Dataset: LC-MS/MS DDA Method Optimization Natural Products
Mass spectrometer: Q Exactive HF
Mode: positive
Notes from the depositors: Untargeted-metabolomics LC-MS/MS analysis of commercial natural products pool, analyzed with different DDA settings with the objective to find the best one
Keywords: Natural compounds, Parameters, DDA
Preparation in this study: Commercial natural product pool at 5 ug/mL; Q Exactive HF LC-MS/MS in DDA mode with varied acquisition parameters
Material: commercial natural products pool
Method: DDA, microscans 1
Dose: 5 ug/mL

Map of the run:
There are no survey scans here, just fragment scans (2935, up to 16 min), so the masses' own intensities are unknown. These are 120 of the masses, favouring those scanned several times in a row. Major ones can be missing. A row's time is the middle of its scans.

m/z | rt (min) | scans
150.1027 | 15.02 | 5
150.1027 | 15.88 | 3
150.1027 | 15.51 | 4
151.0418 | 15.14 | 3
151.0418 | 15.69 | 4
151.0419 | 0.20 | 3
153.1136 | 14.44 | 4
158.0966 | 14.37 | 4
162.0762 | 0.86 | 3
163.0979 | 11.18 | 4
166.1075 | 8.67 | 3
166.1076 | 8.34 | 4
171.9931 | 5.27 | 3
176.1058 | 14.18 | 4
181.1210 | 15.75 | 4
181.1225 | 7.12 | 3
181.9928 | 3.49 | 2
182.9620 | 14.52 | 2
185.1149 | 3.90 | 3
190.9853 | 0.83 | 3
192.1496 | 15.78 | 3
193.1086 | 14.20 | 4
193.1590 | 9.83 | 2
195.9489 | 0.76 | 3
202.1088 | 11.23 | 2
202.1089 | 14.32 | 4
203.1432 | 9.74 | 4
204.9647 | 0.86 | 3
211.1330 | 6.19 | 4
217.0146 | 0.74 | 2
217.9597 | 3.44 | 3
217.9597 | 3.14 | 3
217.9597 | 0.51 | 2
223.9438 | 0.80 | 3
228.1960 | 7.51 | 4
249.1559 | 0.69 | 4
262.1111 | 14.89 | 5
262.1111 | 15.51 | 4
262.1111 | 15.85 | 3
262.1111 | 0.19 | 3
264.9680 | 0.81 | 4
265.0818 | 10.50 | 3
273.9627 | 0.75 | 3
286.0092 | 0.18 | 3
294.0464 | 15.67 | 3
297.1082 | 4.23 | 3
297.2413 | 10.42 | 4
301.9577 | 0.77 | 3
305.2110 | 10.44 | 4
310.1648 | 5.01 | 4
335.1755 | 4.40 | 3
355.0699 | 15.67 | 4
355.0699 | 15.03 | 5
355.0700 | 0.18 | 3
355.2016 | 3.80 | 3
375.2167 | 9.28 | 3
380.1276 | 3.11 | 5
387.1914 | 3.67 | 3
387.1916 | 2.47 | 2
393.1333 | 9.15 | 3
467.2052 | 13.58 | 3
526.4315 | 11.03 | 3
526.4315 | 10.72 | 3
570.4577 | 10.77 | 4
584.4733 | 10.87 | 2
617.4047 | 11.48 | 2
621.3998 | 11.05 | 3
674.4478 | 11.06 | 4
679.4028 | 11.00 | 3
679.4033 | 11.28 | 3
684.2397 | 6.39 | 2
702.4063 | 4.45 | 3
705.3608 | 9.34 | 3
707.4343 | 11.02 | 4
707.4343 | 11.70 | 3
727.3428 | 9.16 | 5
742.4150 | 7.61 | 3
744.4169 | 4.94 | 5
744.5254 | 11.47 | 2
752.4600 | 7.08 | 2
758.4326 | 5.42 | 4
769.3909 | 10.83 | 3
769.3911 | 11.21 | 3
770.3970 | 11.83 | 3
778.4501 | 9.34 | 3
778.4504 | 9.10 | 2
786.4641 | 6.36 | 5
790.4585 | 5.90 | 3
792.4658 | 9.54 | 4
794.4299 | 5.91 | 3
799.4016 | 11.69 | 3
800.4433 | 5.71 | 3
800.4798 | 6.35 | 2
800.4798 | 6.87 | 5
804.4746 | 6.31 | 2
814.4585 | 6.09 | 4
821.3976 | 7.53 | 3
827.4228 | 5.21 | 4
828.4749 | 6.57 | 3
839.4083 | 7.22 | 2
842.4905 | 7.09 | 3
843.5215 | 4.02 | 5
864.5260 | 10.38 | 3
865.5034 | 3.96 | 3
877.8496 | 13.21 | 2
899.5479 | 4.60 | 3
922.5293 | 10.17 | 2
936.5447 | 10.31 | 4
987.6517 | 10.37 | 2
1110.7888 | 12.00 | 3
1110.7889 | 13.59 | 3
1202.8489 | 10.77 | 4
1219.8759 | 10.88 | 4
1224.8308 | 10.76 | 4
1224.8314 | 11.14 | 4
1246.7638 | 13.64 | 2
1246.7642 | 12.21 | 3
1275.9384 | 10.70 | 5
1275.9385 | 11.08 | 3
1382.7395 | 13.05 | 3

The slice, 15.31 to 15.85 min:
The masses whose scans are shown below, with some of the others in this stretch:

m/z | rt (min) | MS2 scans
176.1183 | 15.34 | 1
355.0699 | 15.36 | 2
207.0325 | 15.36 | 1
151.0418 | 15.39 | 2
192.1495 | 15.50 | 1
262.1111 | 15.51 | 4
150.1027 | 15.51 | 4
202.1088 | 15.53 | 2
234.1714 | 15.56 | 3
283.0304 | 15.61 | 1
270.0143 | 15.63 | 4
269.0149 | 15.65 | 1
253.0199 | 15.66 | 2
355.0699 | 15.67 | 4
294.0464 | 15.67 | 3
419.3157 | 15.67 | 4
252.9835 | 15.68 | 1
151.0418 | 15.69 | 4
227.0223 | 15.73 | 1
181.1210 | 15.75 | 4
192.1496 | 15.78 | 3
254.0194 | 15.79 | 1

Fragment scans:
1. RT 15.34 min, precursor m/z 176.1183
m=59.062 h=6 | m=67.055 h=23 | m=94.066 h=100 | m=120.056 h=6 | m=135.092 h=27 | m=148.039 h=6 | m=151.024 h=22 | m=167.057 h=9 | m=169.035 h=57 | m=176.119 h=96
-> The ion is C10H14N3+.
Assigned peaks: 67.055: C5H7+ loss of C5H7N3; 94.066: C6H8N+ loss of C4H6N2; 120.056: C6H6N3+ loss of C4H8; 135.092: C8H11N2+ loss of C2H3N; 176.119: precursor

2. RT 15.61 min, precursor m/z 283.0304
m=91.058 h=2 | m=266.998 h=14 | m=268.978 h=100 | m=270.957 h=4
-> Likely inorganic or metal-containing ion.

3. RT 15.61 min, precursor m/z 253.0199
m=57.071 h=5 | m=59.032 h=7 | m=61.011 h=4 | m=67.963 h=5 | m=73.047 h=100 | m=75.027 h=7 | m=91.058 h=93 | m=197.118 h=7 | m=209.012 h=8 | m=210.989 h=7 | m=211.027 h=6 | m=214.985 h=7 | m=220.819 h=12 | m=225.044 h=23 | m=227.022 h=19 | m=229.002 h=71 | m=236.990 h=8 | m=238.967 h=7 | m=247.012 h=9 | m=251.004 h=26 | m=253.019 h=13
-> Likely iron adduct ion: FeC7H17O4S+.

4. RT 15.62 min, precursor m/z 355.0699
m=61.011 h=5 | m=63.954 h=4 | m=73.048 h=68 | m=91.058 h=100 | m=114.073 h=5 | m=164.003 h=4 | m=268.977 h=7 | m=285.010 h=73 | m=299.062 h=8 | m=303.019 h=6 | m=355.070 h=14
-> Likely siloxane background ion.

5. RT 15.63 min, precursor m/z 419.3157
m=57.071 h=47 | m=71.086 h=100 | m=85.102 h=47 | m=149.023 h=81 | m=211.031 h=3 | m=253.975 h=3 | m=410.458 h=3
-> C26H43O4+; most likely C26H42O4 as [M+H]+. No structure assigned. Likely class: Benzene and substituted derivatives.
Assigned peaks: 57.071: C4H9+; 71.086: C5H11+; 85.102: C6H13+; 149.023: C8H5O3+

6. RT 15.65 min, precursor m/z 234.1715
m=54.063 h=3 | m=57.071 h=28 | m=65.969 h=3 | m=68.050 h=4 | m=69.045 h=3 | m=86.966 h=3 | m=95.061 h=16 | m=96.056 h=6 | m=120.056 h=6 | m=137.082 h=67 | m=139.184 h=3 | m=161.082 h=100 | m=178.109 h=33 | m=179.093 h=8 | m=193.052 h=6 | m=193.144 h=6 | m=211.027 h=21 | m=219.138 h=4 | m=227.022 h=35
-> C12H20N5+; most likely C12H19N5 as [M+H]+. No structure assigned.
Assigned peaks: 57.071: C4H9+ loss of C8H11N5; 95.061: C5H7N2+ loss of C7H13N3; 96.056: C4H6N3+ loss of C8H14N2; 120.056: C6H6N3+ loss of C6H14N2; 137.082: C6H9N4+ loss of C6H11N; 161.082: C8H9N4+ loss of C4H11N; 178.109: C8H12N5+ loss of C4H8; 193.144: C10H17N4+ loss of C2H3N

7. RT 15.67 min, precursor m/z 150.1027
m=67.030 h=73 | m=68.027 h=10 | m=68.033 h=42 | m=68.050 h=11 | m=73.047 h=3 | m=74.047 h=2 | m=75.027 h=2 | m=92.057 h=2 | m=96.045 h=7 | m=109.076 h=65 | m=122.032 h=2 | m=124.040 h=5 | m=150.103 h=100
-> The ion is C8H12N3+. This scan alone may not settle the call.
Assigned peaks: 67.030: C3H3N2+ loss of C5H9N; 68.050: C4H6N+ loss of C4H6N2; 109.076: C6H9N2+ loss of C2H3N; 150.103: precursor

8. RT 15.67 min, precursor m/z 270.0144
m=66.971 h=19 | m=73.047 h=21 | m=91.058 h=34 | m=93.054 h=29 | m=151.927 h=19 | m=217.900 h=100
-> Likely siloxane background ion. This scan alone may not settle the call.

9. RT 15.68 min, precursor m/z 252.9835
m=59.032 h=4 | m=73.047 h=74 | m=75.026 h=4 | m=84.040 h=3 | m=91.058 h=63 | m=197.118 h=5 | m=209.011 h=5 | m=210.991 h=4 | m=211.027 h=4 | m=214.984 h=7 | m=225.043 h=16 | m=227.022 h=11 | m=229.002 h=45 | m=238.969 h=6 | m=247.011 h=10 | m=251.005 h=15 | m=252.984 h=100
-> Likely metal adduct ion.

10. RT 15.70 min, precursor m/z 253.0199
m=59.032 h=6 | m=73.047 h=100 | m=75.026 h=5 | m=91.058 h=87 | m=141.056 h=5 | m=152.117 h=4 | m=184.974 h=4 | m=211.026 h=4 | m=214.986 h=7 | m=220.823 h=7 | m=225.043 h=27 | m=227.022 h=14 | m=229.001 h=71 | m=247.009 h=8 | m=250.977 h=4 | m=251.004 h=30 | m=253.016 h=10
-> Likely iron adduct ion: FeC7H17O4S+.

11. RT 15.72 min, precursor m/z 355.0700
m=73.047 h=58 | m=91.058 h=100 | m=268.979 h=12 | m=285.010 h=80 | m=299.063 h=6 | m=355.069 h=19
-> Likely siloxane background ion.

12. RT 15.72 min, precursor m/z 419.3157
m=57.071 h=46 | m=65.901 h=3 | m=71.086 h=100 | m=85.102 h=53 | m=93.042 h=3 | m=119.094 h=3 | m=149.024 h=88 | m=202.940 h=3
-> C26H43O4+; most likely C26H42O4 as [M+H]+. No structure assigned. Likely class: Benzene and substituted derivatives.
Assigned peaks: 57.071: C4H9+; 71.086: C5H11+; 85.102: C6H13+; 149.024: C8H5O3+

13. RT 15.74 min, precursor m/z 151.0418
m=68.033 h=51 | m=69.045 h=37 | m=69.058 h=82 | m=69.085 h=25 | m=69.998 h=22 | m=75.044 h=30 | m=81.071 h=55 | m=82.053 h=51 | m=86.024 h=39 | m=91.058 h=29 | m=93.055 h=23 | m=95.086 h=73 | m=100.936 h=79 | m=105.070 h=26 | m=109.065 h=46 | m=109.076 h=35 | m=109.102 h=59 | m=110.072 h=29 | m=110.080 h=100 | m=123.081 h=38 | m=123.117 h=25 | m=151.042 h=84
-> Low-mass fragments fit 93.055 C3H9O3+, 75.044 C3H7O2+. No formula scored well. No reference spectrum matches.

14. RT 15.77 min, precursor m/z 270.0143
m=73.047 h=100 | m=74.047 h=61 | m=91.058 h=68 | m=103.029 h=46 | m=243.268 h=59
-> Likely siloxane background ion. This scan alone may not settle the call.

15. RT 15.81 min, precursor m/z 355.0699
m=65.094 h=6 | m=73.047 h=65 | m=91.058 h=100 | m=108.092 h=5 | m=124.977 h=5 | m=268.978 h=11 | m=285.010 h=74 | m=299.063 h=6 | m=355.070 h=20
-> Likely siloxane background ion.

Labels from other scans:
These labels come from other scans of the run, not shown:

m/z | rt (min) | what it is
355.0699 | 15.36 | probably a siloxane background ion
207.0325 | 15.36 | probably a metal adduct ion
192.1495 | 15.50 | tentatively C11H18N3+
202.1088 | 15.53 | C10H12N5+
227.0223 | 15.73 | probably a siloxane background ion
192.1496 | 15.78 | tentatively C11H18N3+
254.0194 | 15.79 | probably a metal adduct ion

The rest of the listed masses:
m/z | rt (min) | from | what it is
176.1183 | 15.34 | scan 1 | C10H14N3+
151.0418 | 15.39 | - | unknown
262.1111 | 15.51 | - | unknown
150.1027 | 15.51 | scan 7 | probably C8H12N3+
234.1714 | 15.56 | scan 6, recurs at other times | probably C12H19N5 [M+H]+ (perhaps background, or a peak's tail)
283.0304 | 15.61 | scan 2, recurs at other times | probably an inorganic or metal-containing ion (perhaps background, or a peak's tail)
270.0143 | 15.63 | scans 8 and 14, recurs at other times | probably a siloxane background ion (perhaps background, or a peak's tail)
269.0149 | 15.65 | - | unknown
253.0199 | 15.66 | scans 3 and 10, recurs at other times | probably an iron adduct ion (perhaps background, or a peak's tail)
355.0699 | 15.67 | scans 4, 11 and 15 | probably a siloxane background ion
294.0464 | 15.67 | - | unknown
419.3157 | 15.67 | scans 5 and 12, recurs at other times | probably C26H42O4 [M+H]+ (perhaps background, or a peak's tail)
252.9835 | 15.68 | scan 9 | probably a metal adduct ion
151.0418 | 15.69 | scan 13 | unknown
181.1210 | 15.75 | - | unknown